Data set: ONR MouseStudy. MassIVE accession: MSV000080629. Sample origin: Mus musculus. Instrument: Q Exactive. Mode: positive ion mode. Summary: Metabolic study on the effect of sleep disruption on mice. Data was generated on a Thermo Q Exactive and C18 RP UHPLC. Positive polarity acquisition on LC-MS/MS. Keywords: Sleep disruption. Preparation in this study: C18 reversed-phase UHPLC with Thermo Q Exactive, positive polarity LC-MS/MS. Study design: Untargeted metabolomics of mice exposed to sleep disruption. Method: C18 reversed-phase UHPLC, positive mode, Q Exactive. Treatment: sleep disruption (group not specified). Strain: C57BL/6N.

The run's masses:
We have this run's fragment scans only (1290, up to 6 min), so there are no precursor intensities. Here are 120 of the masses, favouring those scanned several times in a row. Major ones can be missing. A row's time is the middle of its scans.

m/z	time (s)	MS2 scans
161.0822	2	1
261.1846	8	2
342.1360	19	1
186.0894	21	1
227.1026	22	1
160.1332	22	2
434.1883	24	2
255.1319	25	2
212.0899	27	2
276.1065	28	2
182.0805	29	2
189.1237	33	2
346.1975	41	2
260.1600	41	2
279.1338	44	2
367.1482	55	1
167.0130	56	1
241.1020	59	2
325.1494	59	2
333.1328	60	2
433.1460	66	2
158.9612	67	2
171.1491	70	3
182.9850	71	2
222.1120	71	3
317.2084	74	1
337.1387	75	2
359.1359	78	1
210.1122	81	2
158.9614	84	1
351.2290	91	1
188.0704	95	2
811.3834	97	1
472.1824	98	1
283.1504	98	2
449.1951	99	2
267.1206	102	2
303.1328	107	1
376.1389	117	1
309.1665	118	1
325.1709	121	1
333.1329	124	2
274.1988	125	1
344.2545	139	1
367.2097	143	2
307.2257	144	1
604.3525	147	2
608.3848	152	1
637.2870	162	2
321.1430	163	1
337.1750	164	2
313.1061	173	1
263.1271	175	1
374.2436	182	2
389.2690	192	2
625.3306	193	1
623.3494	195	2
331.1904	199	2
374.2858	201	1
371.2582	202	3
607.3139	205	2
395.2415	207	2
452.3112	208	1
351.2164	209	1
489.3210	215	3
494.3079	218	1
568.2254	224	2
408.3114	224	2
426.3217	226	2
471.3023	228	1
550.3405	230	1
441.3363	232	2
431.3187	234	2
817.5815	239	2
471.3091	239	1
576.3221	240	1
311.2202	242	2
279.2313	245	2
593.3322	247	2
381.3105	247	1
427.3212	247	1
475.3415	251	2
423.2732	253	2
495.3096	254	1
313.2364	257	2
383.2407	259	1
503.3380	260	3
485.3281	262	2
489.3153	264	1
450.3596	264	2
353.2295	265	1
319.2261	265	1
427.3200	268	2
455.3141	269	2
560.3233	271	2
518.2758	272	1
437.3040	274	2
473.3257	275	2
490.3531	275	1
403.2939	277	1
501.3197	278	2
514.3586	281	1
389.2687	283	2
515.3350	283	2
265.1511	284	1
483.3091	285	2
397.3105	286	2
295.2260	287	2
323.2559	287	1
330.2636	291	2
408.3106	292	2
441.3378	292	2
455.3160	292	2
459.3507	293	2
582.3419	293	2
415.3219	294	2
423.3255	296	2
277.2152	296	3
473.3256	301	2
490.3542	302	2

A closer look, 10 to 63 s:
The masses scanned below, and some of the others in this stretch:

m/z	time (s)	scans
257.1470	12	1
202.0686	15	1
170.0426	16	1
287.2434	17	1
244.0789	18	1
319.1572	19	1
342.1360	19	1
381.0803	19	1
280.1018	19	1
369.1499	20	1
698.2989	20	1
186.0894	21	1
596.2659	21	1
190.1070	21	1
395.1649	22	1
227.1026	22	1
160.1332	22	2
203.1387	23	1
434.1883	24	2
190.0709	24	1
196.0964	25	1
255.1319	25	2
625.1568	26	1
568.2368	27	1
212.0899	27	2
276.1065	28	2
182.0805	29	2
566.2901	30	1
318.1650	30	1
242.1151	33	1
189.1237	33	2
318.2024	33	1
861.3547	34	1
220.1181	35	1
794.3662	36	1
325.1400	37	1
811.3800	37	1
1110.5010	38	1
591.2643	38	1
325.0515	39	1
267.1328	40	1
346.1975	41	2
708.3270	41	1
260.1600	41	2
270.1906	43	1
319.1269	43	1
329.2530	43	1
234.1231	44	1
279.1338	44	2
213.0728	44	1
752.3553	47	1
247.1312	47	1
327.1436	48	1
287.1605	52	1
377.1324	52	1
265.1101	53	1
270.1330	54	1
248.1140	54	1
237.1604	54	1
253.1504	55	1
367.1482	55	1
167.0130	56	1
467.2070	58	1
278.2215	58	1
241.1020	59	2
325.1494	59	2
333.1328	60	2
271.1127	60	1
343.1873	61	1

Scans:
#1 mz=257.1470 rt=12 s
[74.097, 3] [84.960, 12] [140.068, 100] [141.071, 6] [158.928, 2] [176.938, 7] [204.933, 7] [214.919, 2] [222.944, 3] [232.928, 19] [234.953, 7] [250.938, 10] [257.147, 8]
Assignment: Ion formula C10H22N2NaO4+; adduct and structure open. Estimated probability 0.96.
Assigned peaks:
140.068 = C5H11NNaO2+
257.147 = precursor

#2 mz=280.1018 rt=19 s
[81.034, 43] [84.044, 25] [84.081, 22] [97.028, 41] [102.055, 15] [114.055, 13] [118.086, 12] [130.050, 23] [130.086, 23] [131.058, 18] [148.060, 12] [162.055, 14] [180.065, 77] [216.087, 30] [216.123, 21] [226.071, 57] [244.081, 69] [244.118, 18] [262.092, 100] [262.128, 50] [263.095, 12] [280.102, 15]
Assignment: Ion C10H18NO8+, likely [M+H]+ of C10H17NO8; structure open. Estimated probability 0.95. Class: Carboxylic acids and derivatives.
Candidates for C10H17NO8 [M+H]+, with the chance of each:
O=C(O)CCC(NCC1(O)OCC(O)C1O)C(=O)O (in silico), p=0.07
O=C(O)CCC(NCC(=O)C(O)C(O)CO)C(=O)O (in silico), p=0.04
NC(CCC(=O)O)C(=O)OCC1OC(O)C(O)C1O, p=0.04
other, p=0.85
Assigned peaks:
81.034 = C5H5O+
84.044 = C4H6NO+
84.081 = C5H10N+
97.028 = C5H5O2+
102.055 = C4H8NO2+
114.055 = C5H8NO2+
118.086 = C5H12NO2+
130.050 = C5H8NO3+
130.086 = C6H12NO2+
148.060 = C5H10NO4+
162.055 = C9H8NO2+
180.065 = C9H10NO3+
216.087 = C9H14NO5+
226.071 = C10H12NO5+
244.081 = C10H14NO6+
262.092 = C10H16NO7+
280.102 = precursor

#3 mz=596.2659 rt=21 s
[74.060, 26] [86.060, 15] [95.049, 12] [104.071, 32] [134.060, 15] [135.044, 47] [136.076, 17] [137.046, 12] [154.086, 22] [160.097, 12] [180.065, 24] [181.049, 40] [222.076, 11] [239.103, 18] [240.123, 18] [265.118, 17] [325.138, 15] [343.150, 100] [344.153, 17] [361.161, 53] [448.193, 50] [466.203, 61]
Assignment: Low-mass fragments fit 160.097 C7H14NO3+, 154.086 C8H12NO2+, 104.071 C4H10NO2+, 95.049 C6H7O+, 86.060 C4H8NO+, 74.060 C3H8NO+. Formula candidates: C24H42N3O14+ 0.44.

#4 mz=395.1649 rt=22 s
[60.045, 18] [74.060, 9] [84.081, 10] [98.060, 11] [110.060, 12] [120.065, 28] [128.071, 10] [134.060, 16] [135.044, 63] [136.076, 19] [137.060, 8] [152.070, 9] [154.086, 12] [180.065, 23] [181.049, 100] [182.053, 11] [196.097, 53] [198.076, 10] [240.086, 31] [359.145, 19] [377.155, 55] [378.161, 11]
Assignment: Ion C15H27N2O10+, likely [M+H]+ of C15H26N2O10; structure open. Estimated probability 0.99.
Assigned peaks:
60.045 = C2H6NO+
74.060 = C3H8NO+
84.081 = C5H10N+
98.060 = C5H8NO+
110.060 = C6H8NO+
120.065 = C4H10NO3+
128.071 = C6H10NO2+
134.060 = C8H8NO+
135.044 = C8H7O2+
136.076 = C8H10NO+
137.060 = C8H9O2+
152.070 = C8H10NO2+
154.086 = C8H12NO2+
180.065 = C9H10NO3+
181.049 = C9H9O4+
196.097 = C10H14NO3+
198.076 = C9H12NO4+
359.145 = C15H23N2O8+
377.155 = C15H25N2O9+

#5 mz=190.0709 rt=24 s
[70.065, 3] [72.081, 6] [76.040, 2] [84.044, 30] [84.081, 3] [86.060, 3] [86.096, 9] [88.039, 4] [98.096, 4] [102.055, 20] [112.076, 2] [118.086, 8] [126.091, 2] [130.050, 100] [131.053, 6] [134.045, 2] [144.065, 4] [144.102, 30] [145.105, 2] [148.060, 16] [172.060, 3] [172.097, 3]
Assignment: Putatively N-acetyl-dl-glutamic acid (C7H11NO5, [M+H]+): O=C(C)NC(CCC(=O)O)C(=O)O. (Organic acids and derivatives / Carboxylic acids and derivatives).
Assigned peaks:
70.065 = C4H8N+
72.081 = C4H10N+
84.044 = C4H6NO+
84.081 = C5H10N+
86.060 = C4H8NO+
88.039 = C3H6NO2+
102.055 = C4H8NO2+
112.076 = C6H10NO+
118.086 = C5H12NO2+
130.050 = C5H8NO3+ from *CC(NC(C)=O)C(=O)O
134.045 = C4H8NO4+
144.065 = C6H10NO3+
148.060 = C5H10NO4+
172.060 = C7H10NO4+

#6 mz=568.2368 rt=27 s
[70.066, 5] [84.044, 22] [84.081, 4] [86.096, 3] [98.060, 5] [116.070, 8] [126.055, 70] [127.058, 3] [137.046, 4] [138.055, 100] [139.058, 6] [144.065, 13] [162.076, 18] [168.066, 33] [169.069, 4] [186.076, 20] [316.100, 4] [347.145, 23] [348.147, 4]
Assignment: Ion C22H38N3O14+, likely [M+H]+ of C22H37N3O14; structure open. Estimated probability 0.98. Class: Organooxygen compounds.
Candidates for C22H37N3O14 [M+H]+, with the chance of each:
(NAG)(NAM)-A, CC(=O)NC1C(OC2C(CO)OC(O)C(NC(C)=O)C2OC(C)C(=O)NC(C)C(=O)O)OC(CO)C(O)C1O, p=0.11
CC(=O)NC1C(O)OC(CO)C(OC2OC(CO)C(O)C(OC(C)C(=O)NC(C)C(=O)O)C2NC(C)=O)C1O (in silico), p=0.05
other, p=0.84
Assigned peaks:
70.066 = C4H8N+
84.044 = C4H6NO+
84.081 = C5H10N+
98.060 = C5H8NO+
116.070 = C5H10NO2+
126.055 = C6H8NO2+
138.055 = C7H8NO2+
144.065 = C6H10NO3+
162.076 = C6H12NO4+
168.066 = C8H10NO3+
186.076 = C8H12NO4+
347.145 = C14H23N2O8+

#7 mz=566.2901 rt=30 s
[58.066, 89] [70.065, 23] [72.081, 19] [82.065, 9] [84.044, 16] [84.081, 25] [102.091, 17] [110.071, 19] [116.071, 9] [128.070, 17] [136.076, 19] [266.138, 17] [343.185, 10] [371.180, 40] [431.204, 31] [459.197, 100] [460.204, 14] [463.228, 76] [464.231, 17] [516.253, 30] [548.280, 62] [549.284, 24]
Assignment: C29H37FN7O4+ fits the precursor's mass; [M+H]+ of C29H36FN7O4. Structure not assigned.
Assigned peaks:
58.066 = C3H8N+
70.065 = C4H8N+
72.081 = C4H10N+
82.065 = C5H8N+
84.044 = C4H6NO+
84.081 = C5H10N+
102.091 = C5H12NO+
110.071 = C5H8N3+
116.071 = C5H10NO2+
128.070 = C6H10NO2+
136.076 = C8H10NO+
459.197 = C27H26FN3O3+•
460.204 = C27H27FN3O3+
463.228 = C27H30FN3O3+•
516.253 = C28H31FN7O2+
548.280 = C29H35FN7O3+

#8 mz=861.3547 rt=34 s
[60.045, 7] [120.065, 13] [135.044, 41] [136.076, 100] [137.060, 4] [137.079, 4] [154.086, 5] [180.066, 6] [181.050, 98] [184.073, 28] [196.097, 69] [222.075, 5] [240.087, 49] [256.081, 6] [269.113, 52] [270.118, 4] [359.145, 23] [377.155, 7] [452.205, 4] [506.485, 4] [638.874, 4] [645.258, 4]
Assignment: Low-mass fragments fit 136.076 C8H10NO+, 120.065 C4H10NO3+, 60.045 C2H6NO+. Commonly read as 136.076 (tyrosine immonium), though other structures fit.

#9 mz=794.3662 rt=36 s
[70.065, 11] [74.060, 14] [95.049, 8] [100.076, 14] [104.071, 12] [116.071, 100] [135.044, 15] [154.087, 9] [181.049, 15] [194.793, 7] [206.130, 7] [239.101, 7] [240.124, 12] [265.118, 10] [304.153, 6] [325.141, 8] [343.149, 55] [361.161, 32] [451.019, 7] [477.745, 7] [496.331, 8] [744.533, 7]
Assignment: Low-mass fragments fit 154.087 C8H12NO2+, 116.071 C5H10NO2+, 104.071 C4H10NO2+, 100.076 C5H10NO+, 95.049 C6H7O+, 74.060 C3H8NO+, 70.065 C4H8N+.

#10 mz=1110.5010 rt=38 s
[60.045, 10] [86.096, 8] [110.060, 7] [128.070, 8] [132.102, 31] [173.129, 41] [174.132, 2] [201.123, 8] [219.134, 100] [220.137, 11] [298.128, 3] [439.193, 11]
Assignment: Low-mass fragments fit 173.129 C8H17N2O2+, 132.102 C6H14NO2+, 110.060 C6H8NO+, 86.096 C5H12N+, 60.045 C2H6NO+.

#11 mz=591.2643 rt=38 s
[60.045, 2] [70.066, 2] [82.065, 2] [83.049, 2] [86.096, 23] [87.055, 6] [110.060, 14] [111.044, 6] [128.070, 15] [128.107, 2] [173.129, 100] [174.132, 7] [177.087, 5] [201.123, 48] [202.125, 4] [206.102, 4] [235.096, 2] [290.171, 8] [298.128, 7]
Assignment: Low-mass fragments fit 173.129 C8H17N2O2+, 111.044 C6H7O2+, 110.060 C6H8NO+, 87.055 C3H7N2O+, 86.096 C5H12N+. Commonly read as 86.096 (leucine or isoleucine immonium), though other structures fit.

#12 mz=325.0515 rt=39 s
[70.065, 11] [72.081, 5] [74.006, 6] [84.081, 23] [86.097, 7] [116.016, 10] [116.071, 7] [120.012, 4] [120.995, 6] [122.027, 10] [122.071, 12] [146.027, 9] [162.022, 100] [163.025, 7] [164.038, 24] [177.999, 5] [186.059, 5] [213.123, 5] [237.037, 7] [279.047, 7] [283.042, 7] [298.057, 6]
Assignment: C10H16N2O6S2, [M+H]+: N,N'-Diacetyl-L-cystine or an isomer (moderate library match). CC(=O)NC(CSSCC(NC(C)=O)C(=O)O)C(=O)O. Belongs to Organic acids and derivatives / Carboxylic acids and derivatives.
Assigned peaks:
74.006 = C2H4NS+
116.016 = C4H6NOS+
120.012 = C3H6NO2S+
120.995 = C3H5O3S+
122.027 = C3H8NO2S+
146.027 = C5H8NO2S+
162.022 = C5H8NO3S+
164.038 = C5H10NO3S+
177.999 = C5H8NO2S2+
237.037 = C7H13N2O3S2+
279.047 = C9H15N2O4S2+
283.042 = C8H15N2O5S2+

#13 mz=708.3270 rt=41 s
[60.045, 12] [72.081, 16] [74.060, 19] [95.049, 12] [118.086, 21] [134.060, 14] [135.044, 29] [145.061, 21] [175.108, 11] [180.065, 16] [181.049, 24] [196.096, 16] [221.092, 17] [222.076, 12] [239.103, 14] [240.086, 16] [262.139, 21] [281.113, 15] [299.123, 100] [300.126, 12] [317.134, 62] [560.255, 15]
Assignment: Low-mass fragments fit 145.061 C5H9N2O3+, 118.086 C5H12NO2+, 95.049 C6H7O+, 74.060 C3H8NO+, 72.081 C4H10N+, 60.045 C2H6NO+.

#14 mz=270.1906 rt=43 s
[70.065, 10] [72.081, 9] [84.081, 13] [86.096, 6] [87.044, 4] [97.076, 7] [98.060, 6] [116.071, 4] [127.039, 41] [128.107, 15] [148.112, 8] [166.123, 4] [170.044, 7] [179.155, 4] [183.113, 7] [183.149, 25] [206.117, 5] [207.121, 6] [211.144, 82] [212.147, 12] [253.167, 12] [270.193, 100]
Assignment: Ion C12H24N5O2+, likely [M+H]+ of C12H23N5O2; structure open. Estimated probability 0.76.
Candidates for C12H23N5O2 [M+H]+, with the chance of each:
cyclo(L-Leu-Arg), CC(C)CC1NC(=O)C(CCCNC(=N)N)NC1=O, p=0.46
CCC(C)C1NC(=O)C(CCCNC(=N)N)NC1=O (in silico), p=0.05
other, p=0.49
Assigned peaks:
70.065 = C4H8N+
72.081 = C4H10N+
84.081 = C5H10N+
86.096 = C5H12N+
87.044 = C4H7O2+
97.076 = C5H9N2+
98.060 = C5H8NO+
116.071 = C5H10NO2+
128.107 = C7H14NO+
148.112 = C10H14N+
166.123 = C10H16NO+
183.113 = C9H15N2O2+
183.149 = C10H19N2O+
211.144 = C11H19N2O2+
253.167 = C12H21N4O2+
270.193 = precursor

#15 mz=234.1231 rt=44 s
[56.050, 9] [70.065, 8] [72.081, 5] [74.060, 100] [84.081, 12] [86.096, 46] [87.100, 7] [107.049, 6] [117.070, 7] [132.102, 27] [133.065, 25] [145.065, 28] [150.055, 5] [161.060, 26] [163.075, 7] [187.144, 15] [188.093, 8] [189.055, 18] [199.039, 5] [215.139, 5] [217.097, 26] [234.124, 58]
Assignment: Ion formula C12H16N3O2+; adduct and structure open. Estimated probability 0.98.
Assigned peaks:
56.050 = C3H6N+
70.065 = C4H8N+
72.081 = C4H10N+
74.060 = C3H8NO+
84.081 = C5H10N+
86.096 = C5H12N+
107.049 = C7H7O+
117.070 = C9H9+
133.065 = C9H9O+
145.065 = C10H9O+
150.055 = C8H8NO2+
161.060 = C10H9O2+
163.075 = C10H11O2+
217.097 = C12H13N2O2+
234.124 = precursor

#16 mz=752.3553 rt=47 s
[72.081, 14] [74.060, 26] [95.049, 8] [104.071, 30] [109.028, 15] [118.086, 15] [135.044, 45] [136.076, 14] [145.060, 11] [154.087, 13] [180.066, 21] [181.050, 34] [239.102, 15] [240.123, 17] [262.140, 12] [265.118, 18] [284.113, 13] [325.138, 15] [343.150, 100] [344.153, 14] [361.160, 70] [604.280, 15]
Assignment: Low-mass fragments fit 154.087 C8H12NO2+, 145.060 C5H9N2O3+, 136.076 C8H10NO+, 118.086 C5H12NO2+, 109.028 C6H5O2+, 104.071 C4H10NO2+, 95.049 C6H7O+, 74.060 C3H8NO+, 72.081 C4H10N+.

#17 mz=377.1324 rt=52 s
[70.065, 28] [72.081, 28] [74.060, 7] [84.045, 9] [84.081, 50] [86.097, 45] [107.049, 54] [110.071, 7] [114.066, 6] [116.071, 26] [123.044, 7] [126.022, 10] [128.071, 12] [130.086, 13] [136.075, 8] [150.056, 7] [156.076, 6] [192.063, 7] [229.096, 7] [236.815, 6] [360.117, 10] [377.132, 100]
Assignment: Tentative composition C16H22N2NaO7+. This ion alone may not settle the call. Estimated probability 0.86.
Assigned peaks:
70.065 = C4H8N+
72.081 = C4H10N+
74.060 = C3H8NO+
84.045 = C4H6NO+
84.081 = C5H10N+
86.097 = C5H12N+
107.049 = C7H7O+
116.071 = C5H10NO2+
123.044 = C7H7O2+
128.071 = C6H10NO2+
130.086 = C6H12NO2+
136.075 = C8H10NO+
192.063 = C8H11NNaO3+
229.096 = C13H13N2O2+
377.132 = precursor

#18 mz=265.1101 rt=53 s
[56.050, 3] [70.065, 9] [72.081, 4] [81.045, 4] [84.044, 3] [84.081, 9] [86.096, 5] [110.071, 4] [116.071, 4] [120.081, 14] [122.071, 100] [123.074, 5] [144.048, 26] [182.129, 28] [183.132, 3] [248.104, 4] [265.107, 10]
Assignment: Tentative composition C12H17N4OS+. Estimated probability 0.88. Class: Diazines.
Assigned peaks:
70.065 = C4H8N+
72.081 = C4H10N+
84.081 = C5H10N+
86.096 = C5H12N+
120.081 = C8H10N+
122.071 = C6H8N3+
144.048 = C6H10NOS+

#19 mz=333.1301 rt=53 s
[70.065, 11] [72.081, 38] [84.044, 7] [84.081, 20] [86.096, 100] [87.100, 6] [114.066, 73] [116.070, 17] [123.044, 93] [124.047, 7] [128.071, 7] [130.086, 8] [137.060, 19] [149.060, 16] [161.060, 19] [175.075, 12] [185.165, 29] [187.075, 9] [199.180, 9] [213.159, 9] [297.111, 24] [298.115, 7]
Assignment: Low-mass fragments fit 130.086 C6H12NO2+, 128.071 C6H10NO2+, 123.044 C7H7O2+, 116.070 C5H10NO2+, 114.066 C4H8N3O+, 86.096 C5H12N+, 84.081 C5H10N+, 84.044 C4H6NO+, 72.081 C4H10N+, 70.065 C4H8N+. Commonly read as 86.096 (leucine or isoleucine immonium), 84.081 (lysine or pipecolate immonium), though other structures fit. Formula candidates: C14H17N6O4+ 0.25.

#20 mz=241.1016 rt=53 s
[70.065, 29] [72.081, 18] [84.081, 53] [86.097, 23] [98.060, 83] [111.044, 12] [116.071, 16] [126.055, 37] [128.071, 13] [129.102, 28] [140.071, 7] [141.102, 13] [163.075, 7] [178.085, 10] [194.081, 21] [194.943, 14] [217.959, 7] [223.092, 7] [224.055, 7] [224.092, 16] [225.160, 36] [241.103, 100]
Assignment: Low-mass fragments fit 140.071 C7H10NO2+, 129.102 C6H13N2O+, 128.071 C6H10NO2+, 126.055 C6H8NO2+, 116.071 C5H10NO2+, 111.044 C6H7O2+, 98.060 C5H8NO+, 86.097 C5H12N+, 84.081 C5H10N+, 72.081 C4H10N+, 70.065 C4H8N+. Commonly read as 86.097 (leucine or isoleucine immonium), 84.081 (lysine or pipecolate immonium), 70.065 (proline immonium), though other structures fit.

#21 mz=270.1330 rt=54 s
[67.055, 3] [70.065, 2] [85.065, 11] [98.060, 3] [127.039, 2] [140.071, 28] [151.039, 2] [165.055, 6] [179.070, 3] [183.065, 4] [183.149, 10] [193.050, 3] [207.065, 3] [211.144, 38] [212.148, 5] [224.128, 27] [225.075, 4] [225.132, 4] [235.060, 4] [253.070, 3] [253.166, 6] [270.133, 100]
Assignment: Tentative composition C13H20NO5+. This scan alone may not settle the call. Estimated probability 0.79.
Assigned peaks:
67.055 = C5H7+
70.065 = C4H8N+
85.065 = C5H9O+
98.060 = C5H8NO+
127.039 = C6H7O3+
140.071 = C7H10NO2+
151.039 = C8H7O3+
165.055 = C9H9O3+
179.070 = C10H11O3+
183.065 = C9H11O4+
193.050 = C10H9O4+
207.065 = C11H11O4+
224.128 = C12H18NO3+
225.075 = C11H13O5+
270.133 = precursor

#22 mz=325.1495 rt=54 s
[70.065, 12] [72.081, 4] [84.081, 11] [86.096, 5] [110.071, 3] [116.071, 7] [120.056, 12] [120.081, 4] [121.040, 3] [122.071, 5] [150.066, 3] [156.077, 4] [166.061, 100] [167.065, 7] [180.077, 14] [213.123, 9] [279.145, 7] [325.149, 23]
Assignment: Tentative composition C14H21N4O5+. This ion alone may not settle the call. Estimated probability 0.53.
Assigned peaks:
70.065 = C4H8N+
84.081 = C5H10N+
86.096 = C5H12N+
116.071 = C5H10NO2+
120.056 = C6H6N3+
120.081 = C8H10N+
122.071 = C6H8N3+
156.077 = C6H10N3O2+
166.061 = C7H8N3O2+
180.077 = C8H10N3O2+
213.123 = C10H17N2O3+
279.145 = C13H19N4O3+
325.149 = precursor

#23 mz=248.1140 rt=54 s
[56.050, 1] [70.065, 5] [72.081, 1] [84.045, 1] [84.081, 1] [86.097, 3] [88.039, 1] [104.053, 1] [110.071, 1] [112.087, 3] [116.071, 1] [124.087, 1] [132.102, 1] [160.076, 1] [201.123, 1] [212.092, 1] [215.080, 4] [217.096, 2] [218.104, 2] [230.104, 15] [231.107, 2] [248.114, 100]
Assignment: Tentative composition C10H18NO6+. This scan alone may not settle the call.

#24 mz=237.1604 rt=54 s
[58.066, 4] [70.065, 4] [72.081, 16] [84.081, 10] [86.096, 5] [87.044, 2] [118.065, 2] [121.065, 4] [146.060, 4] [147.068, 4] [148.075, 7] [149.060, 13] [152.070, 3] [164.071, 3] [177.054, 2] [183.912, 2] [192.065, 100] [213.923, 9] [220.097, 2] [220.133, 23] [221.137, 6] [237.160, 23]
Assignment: Ion C13H21N2O2+, likely [M+H]+ of C13H20N2O2; structure open. Some main peaks are unassigned, so the spectrum may be mixed.

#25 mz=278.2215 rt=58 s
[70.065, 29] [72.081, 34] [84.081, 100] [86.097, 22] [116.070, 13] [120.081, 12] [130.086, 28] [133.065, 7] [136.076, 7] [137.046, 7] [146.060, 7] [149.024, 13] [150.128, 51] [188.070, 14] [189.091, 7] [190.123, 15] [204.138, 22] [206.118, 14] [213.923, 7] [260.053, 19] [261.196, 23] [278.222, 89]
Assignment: Formula candidates: C16H28N3O+ 0.75. If right, neutral C16H27N3O, [M+H]+. Under C16H28N3O+: assigned product ions: 261.196 C16H25N2O+, 204.138 C13H18NO+, 190.123 C12H16NO+, 150.128 C10H16N+, 146.060 C9H8NO+, 136.076 C8H10NO+, 133.065 C9H9O+, 120.081 C8H10N+, 86.097 C5H12N+, 84.081 C5H10N+, 72.081 C4H10N+, 70.065 C4H8N+.

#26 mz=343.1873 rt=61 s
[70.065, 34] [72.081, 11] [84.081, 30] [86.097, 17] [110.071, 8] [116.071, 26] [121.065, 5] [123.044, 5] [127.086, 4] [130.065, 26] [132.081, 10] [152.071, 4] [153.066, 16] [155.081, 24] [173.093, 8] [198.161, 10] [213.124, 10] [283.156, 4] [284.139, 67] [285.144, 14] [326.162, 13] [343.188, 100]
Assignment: Ion C17H23N6O2+, likely [M+H]+ of C17H22N6O2; structure open. Estimated probability 0.90.
Candidates for C17H22N6O2 [M+H]+, with the chance of each:
NC(N)=NCCCC1NC(=O)C(Cc2c[nH]c3ccccc23)NC1=O, p=0.50
other, p=0.50
Assigned peaks:
70.065 = C4H8N+
72.081 = C4H10N+
84.081 = C5H10N+
86.097 = C5H12N+
110.071 = C5H8N3+
116.071 = C5H10NO2+
121.065 = C8H9O+
123.044 = C7H7O2+
127.086 = C6H11N2O+
130.065 = C9H8N+
132.081 = C9H10N+
152.071 = C8H10NO2+
153.066 = C7H9N2O2+
155.081 = C7H11N2O2+
283.156 = C16H19N4O+
284.139 = C16H18N3O2+
326.162 = C17H20N5O2+
343.188 = precursor

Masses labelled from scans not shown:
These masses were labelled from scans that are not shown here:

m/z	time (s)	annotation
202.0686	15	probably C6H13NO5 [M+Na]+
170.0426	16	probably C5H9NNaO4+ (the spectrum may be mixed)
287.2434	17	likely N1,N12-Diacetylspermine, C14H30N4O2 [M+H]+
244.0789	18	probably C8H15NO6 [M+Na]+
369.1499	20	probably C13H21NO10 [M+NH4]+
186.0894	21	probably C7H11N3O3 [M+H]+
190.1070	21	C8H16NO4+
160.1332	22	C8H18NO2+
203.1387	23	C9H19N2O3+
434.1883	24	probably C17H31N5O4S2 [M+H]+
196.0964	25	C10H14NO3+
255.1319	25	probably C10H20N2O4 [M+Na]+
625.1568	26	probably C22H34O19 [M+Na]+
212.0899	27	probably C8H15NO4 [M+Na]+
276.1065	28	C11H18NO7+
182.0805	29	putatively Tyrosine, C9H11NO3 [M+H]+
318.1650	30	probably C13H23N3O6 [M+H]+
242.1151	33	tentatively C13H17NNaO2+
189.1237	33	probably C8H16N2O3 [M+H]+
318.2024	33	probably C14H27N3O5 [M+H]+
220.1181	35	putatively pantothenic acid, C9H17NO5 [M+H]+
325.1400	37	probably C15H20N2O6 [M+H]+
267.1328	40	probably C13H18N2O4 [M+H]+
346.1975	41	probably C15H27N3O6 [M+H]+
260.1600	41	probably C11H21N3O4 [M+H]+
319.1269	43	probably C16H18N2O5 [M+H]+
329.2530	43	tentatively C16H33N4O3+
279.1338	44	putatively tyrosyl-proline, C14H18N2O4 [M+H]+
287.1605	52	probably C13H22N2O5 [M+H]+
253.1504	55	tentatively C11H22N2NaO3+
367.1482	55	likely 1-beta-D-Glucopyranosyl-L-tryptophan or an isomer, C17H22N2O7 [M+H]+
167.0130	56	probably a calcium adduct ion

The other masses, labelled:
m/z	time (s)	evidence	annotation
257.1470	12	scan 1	C10H22N2NaO4+
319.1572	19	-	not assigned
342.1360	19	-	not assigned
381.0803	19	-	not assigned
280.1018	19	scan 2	probably C10H17NO8 [M+H]+
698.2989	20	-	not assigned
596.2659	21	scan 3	not assigned
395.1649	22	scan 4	probably C15H26N2O10 [M+H]+
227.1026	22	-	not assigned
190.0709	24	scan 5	putatively N-acetyl-dl-glutamic acid, C7H11NO5 [M+H]+
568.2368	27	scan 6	probably C22H37N3O14 [M+H]+
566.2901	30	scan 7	probably C29H36FN7O4 [M+H]+
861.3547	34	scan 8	not assigned
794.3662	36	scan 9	not assigned
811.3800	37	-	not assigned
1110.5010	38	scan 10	not assigned
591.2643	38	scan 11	not assigned
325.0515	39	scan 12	tentatively N,N'-Diacetyl-L-cystine or an isomer, C10H16N2O6S2 [M+H]+
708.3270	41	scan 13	not assigned
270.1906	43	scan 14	probably C12H23N5O2 [M+H]+
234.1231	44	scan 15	C12H16N3O2+
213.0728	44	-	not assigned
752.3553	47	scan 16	not assigned
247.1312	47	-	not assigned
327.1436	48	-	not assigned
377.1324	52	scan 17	tentatively C16H22N2NaO7+
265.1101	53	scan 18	tentatively C12H17N4OS+
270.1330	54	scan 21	tentatively C13H20NO5+
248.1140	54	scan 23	tentatively C10H18NO6+
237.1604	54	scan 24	probably C13H20N2O2 [M+H]+ (the spectrum may be mixed)
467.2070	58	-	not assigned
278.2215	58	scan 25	not assigned
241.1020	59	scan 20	not assigned
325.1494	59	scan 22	tentatively C14H21N4O5+
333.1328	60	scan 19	not assigned
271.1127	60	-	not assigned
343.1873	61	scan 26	probably C17H22N6O2 [M+H]+